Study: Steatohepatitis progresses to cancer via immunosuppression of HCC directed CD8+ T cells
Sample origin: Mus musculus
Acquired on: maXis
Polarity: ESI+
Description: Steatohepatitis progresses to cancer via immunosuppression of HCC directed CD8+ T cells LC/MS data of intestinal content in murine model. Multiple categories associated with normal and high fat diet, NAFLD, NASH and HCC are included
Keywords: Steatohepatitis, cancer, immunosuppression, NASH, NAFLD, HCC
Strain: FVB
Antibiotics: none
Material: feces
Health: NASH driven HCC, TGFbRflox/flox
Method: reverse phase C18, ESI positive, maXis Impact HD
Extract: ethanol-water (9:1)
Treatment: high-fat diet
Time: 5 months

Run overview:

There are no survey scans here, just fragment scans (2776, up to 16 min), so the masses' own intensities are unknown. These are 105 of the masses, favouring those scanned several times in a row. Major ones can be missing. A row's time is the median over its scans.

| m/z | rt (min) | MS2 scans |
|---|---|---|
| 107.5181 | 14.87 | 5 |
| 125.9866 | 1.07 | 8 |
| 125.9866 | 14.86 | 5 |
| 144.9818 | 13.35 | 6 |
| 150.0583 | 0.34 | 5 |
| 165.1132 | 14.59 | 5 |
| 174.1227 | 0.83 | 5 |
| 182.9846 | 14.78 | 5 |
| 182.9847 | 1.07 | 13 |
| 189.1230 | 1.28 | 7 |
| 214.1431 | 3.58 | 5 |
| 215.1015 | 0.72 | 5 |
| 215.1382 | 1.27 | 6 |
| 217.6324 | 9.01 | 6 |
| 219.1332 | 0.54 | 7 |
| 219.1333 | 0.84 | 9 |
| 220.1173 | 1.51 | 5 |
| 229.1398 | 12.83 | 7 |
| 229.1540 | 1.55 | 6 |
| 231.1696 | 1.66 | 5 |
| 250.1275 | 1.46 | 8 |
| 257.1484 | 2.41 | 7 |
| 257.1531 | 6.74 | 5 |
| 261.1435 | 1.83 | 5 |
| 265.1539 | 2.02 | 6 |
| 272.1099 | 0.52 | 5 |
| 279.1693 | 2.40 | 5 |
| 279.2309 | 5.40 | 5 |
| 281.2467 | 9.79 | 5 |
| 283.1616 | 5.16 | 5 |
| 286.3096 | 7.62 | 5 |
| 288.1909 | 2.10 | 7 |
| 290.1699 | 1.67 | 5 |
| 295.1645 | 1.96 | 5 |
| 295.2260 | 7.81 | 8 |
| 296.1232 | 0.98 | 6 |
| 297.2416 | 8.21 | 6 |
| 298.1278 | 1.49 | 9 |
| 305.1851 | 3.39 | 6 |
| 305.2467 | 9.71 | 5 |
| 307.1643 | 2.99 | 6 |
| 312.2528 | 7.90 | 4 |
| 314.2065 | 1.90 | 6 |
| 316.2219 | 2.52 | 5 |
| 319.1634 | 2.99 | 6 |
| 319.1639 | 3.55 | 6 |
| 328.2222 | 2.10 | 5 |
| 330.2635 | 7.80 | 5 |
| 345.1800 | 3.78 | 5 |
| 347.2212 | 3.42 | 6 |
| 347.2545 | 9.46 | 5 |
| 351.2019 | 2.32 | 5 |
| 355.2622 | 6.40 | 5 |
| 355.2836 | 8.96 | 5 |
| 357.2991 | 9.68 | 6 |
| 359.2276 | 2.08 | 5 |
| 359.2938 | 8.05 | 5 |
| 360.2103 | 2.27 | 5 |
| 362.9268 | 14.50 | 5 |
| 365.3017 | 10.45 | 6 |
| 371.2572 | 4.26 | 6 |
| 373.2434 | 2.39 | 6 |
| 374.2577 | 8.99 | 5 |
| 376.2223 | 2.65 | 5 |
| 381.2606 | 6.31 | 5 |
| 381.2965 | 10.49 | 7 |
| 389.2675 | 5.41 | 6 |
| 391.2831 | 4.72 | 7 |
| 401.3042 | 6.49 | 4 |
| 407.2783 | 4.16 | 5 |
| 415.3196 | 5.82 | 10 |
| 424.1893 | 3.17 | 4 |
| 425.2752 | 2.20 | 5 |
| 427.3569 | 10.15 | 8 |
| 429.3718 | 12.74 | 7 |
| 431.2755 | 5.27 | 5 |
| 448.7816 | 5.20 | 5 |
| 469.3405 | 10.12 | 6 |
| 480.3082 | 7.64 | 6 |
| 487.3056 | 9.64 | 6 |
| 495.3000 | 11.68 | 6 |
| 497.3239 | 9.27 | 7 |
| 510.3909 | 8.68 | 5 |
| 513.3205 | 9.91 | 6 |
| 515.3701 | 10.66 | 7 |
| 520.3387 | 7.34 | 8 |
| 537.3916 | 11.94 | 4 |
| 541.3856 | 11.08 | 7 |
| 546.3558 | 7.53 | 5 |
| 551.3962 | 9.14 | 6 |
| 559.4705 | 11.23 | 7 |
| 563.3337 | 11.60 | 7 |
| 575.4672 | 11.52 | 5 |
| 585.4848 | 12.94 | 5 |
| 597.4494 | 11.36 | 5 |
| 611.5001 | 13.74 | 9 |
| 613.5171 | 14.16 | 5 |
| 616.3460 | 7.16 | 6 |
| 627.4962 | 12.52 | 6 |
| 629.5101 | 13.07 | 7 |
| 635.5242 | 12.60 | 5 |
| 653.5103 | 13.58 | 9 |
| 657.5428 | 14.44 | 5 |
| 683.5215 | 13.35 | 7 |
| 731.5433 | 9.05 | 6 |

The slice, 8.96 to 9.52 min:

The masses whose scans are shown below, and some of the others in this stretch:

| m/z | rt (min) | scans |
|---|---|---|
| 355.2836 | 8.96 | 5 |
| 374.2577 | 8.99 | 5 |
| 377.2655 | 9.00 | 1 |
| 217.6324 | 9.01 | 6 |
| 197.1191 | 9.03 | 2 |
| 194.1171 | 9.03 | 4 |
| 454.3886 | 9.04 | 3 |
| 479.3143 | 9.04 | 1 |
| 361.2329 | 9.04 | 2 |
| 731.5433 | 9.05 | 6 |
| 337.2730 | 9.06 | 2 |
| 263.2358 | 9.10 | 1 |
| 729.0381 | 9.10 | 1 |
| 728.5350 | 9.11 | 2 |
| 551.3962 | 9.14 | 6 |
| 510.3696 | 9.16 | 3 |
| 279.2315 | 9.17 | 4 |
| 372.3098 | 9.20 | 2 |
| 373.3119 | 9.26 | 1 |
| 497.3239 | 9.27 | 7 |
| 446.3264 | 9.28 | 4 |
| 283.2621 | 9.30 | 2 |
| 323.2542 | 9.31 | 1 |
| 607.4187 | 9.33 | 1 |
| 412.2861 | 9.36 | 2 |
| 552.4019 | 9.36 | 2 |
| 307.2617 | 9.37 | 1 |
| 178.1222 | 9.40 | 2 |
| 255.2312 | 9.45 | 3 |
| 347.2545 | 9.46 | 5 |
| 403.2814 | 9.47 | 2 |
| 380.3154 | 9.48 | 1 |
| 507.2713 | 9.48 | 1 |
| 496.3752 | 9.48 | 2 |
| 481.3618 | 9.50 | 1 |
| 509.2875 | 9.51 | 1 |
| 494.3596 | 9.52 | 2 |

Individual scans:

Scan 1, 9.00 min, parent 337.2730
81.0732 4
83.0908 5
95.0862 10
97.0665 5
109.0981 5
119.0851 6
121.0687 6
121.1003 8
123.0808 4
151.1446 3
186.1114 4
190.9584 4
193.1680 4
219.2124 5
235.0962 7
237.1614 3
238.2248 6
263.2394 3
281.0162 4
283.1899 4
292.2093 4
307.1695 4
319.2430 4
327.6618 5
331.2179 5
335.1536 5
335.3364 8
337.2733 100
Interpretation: Ion formula C21H37O3+; adduct and structure open.

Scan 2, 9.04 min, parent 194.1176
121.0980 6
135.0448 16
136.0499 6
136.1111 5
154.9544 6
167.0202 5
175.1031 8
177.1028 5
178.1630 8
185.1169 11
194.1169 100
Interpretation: Tentative composition C11H16NO2+.

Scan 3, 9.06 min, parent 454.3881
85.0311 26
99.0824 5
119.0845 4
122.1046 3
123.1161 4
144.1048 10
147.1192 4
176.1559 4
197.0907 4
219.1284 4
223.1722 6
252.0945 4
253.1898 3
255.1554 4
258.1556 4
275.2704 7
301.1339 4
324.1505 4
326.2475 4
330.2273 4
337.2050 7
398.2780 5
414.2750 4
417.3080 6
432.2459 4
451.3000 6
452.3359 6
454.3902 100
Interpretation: Ion formula C27H52NO4+; adduct and structure open. A better scan would help confirm this.

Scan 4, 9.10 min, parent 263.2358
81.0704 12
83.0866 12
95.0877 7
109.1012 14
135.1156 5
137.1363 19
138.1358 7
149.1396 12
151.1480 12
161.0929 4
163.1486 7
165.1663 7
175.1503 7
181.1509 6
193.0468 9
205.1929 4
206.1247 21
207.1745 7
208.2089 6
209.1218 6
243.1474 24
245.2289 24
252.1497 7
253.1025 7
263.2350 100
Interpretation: Neutral losses: C4H8 to 207.1745. Small ions: 163.1486 C12H19+, 151.1480 C11H19+, 109.1012 C8H13+, 81.0704 C6H9+. No formula scored well. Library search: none.

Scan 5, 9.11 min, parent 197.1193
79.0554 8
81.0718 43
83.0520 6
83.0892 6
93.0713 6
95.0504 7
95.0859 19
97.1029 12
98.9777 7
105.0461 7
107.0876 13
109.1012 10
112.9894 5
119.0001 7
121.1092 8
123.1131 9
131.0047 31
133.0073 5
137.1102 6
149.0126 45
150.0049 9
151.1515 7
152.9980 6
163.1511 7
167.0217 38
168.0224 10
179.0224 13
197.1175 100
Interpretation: Small ions: 95.0859 C7H11+. No formula scored well. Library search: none.

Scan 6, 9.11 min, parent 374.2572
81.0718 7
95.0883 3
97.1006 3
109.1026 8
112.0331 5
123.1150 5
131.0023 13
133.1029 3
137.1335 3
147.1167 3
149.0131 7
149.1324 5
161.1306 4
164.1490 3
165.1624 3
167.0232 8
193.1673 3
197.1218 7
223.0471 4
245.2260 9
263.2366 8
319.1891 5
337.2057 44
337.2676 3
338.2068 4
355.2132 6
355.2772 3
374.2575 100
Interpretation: Small ions: 149.1324 C11H17+, 147.1167 C11H15+, 97.1006 C7H13+. No formula scored well. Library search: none.

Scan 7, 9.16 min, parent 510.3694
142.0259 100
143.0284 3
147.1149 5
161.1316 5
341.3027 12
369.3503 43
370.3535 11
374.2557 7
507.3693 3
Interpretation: Likely CC(C)CCCC(C)C1CCC2C3CC=C4CC(OP(=O)(O)OCCN)CCC4(C)C3CCC12C or a close isomer (C29H52NO4P, [M+H]+). A better scan would help confirm this.
Candidates, with the chance of each: CC(C)CCCC(C)C1CCC2C3CC=C4CC(OP(=O)(O)OCCN)CCC4(C)C3CCC12C as [M+H]+, p=0.19; CC(C)CCCC(C)C1CCC2C3CC=C4CC(OP5(=O)OCCO5)CCC4(C)C3CCC12C as [M+NH4]+, p=0.04; none of these, p=0.77
Annotated peaks: 369.3503 C27H45+ loss of C2H8NO4P; 161.1316 C12H17+; 142.0259 C2H9NO4P+

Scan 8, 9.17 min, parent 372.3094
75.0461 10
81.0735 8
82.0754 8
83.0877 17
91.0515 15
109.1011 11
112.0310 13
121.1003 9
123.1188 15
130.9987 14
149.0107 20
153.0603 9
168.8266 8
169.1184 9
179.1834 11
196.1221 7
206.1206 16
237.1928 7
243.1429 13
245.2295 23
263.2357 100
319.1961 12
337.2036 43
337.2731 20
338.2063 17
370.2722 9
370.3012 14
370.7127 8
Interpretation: Tentatively the lipid MG 18:2 (C21H38O4, [M+NH4]+). Some main peaks are unassigned, so the spectrum may be mixed.

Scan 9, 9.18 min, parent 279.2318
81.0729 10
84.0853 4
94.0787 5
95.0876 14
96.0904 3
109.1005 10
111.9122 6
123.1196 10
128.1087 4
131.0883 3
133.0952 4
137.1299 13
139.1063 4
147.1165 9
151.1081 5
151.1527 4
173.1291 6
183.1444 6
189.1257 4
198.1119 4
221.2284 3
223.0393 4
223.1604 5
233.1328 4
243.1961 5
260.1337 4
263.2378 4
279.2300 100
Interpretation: Tentative composition C18H31O2+.

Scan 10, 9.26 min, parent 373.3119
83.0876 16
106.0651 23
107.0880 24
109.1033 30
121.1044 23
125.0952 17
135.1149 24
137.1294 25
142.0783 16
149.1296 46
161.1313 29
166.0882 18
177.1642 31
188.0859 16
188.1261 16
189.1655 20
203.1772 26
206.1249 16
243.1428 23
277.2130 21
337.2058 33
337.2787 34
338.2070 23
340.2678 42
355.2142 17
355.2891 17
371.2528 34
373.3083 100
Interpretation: Tentative composition C21H42NO4+. The selected precursor is its M+1 isotope peak.

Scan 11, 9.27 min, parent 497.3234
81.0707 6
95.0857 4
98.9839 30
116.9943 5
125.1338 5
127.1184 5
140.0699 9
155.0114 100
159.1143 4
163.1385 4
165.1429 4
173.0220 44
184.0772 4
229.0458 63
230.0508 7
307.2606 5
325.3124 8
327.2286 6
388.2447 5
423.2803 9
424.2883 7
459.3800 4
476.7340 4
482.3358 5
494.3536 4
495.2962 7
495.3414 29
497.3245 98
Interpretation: Tentative composition C24H50O8P+. A better scan would help confirm this.

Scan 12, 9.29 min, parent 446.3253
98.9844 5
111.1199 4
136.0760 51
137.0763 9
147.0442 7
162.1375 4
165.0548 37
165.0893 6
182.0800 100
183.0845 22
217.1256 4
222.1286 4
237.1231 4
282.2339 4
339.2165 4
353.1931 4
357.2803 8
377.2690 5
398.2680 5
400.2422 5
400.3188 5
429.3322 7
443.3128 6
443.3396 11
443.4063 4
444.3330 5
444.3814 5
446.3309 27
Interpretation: Ion formula C27H44NO4+; adduct and structure open. A better scan would help confirm this.
Annotated peaks: 446.3309 C27H44NO4+ (precursor); 400.3188 C26H42NO2+ loss of CH2O2; 398.2680 C25H36NO3+; 377.2690 C23H37O4+ loss of C4H7N; 182.0800 C9H12NO3+; 165.0548 C9H9O3+; 147.0442 C9H7O2+; 136.0760 C8H10NO+

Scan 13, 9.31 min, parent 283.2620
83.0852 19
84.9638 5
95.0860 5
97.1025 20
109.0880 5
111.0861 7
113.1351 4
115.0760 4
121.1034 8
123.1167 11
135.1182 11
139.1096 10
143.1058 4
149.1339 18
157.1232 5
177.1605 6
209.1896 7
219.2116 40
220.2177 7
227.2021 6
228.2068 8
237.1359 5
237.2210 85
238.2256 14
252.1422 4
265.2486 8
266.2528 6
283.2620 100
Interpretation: Likely the lipid FA 16:1 ethyl ester (C18H34O2, [M+H]+).
Annotated peaks: 283.2620 C18H35O2+ (precursor); 237.2210 C16H29O+ loss of C2H6O; 209.1896 C14H25O+ loss of C4H10O; 143.1058 C8H15O2+ loss of C10H20; 123.1167 C9H15+ loss of C9H20O2; 115.0760 C6H11O2+ loss of C12H24; 95.0860 C7H11+ loss of C11H24O2; 83.0852 C6H11+

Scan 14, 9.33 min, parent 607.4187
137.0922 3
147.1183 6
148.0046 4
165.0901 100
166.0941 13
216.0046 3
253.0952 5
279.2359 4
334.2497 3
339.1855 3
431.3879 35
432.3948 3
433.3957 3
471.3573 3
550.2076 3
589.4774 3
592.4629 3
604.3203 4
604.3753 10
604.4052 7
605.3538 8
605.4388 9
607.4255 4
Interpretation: Tentative composition C35H59O8+. A better scan would help confirm this.
Annotated peaks: 607.4255 C35H59O8+ (precursor); 431.3879 C29H51O2+ loss of C6H8O6; 165.0901 C10H13O2+

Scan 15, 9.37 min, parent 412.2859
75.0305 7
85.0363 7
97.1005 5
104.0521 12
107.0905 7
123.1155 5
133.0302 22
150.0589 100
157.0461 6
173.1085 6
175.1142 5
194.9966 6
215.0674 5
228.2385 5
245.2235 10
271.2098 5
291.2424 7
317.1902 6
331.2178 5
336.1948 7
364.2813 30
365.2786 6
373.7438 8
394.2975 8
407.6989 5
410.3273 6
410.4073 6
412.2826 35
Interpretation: Likely the lipid FA 18:2 amide of methionine (C23H41NO3S, [M+H]+).
Annotated peaks: 412.2826 C23H42NO3S+ (precursor); 271.2098 C16H31OS+ loss of C7H11NO2; 175.1142 C9H19OS+; 150.0589 C5H12NO2S+; 104.0521 C4H10NS+; 97.1005 C7H13+

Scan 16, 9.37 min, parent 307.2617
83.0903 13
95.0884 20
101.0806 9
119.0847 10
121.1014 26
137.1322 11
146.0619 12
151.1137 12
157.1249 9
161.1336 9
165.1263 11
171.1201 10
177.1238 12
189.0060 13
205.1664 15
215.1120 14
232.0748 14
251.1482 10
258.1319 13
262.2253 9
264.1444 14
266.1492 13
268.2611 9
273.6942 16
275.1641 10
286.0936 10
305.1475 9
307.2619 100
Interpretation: Tentative composition C20H35O2+. Some main peaks are unassigned, so the spectrum may be mixed.

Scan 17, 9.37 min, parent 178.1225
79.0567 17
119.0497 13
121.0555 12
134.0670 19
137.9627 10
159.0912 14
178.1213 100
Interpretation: Ion formula C11H16NO+; adduct and structure open. A better scan would help confirm this.

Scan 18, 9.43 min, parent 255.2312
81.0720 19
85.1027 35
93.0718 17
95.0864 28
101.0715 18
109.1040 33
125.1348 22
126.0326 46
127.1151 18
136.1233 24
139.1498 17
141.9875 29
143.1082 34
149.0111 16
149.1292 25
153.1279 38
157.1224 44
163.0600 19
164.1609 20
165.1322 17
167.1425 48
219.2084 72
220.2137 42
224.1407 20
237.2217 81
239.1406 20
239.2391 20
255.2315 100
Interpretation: Tentatively the lipid FA 16:1 (C16H30O2, [M+H]+). Some main peaks are unassigned, so the spectrum may be mixed.

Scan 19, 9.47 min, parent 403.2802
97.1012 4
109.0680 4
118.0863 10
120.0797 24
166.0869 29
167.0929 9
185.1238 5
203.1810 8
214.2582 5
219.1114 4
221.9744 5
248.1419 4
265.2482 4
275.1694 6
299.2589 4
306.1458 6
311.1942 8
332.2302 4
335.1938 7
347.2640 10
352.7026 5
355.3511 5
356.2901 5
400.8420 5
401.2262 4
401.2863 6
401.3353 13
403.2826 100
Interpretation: Small ions: 118.0863 C5H12NO2+, 97.1012 C7H13+. No formula scored well. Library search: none.

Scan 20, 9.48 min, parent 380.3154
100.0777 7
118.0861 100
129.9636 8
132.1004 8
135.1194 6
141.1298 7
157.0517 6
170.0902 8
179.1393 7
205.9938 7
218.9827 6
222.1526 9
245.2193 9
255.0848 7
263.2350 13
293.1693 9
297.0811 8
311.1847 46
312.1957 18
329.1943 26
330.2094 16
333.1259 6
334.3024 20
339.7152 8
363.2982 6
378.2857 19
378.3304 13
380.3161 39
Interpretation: Ion formula C23H42NO3+; adduct and structure open.

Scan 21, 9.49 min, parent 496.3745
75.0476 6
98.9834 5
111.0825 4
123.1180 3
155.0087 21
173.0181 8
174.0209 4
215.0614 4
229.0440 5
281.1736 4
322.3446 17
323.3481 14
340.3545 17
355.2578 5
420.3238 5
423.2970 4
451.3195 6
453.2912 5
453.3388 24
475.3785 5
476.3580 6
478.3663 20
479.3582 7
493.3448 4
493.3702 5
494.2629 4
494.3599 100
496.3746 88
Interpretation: Tentative composition C25H55NO6P+. A better scan would help confirm this.

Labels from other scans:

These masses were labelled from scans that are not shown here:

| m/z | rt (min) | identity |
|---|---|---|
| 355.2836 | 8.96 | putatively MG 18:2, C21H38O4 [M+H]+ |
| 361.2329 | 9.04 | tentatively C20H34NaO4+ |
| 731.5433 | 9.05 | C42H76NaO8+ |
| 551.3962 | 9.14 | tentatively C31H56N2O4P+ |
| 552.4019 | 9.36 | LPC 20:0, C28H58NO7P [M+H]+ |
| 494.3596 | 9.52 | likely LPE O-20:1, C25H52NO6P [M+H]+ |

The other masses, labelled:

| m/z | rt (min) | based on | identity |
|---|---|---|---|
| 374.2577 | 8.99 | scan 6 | unassigned |
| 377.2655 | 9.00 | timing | probably [M+Na]+ of the molecule that gives 355.2836 (putatively MG 18:2) |
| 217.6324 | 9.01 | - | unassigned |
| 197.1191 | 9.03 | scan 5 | unassigned |
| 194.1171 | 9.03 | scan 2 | tentatively C11H16NO2+ |
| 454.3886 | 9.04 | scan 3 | probably C27H52NO4+ |
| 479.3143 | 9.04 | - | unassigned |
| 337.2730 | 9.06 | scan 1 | probably C21H37O3+ |
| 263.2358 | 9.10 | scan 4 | unassigned |
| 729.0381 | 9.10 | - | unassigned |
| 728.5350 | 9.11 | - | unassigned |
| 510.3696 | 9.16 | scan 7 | likely CC(C)CCCC(C)C1CCC2C3CC=C4CC(OP(=O)(O)OCCN)CCC4(C)C3CCC12C or an isomer, C29H52NO4P [M+H]+ |
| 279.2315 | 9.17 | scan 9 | tentatively C18H31O2+ |
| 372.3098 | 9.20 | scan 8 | tentatively MG 18:2, C21H38O4 [M+NH4]+ (the spectrum may be mixed) |
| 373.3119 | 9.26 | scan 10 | perhaps an isotope peak of C21H42NO4+ |
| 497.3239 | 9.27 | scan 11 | tentatively C24H50O8P+ |
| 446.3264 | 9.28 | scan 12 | probably C27H44NO4+ |
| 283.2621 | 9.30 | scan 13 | likely FA 16:1 ethyl ester, C18H34O2 [M+H]+ |
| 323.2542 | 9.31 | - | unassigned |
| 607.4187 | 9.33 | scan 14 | tentatively C35H59O8+ |
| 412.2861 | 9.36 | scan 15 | likely FA 18:2 amide of methionine, C23H41NO3S [M+H]+ |
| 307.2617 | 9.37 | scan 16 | tentatively C20H35O2+ (the spectrum may be mixed) |
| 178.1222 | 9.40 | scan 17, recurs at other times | probably C11H16NO+ (perhaps background, or a peak's tail) |
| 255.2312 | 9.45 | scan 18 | tentatively FA 16:1, C16H30O2 [M+H]+ (the spectrum may be mixed) |
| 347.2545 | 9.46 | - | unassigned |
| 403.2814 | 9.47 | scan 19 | unassigned |
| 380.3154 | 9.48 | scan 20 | probably C23H42NO3+ |
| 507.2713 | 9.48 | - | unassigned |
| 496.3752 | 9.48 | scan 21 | tentatively C25H55NO6P+ |
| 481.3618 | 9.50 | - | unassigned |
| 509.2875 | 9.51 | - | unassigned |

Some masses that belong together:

- At 8.96 min, 2 masses probably come from one molecule, putatively MG 18:2 (C21H38O4): 355.2836 [M+H]+ and 377.2655 [M+Na]+.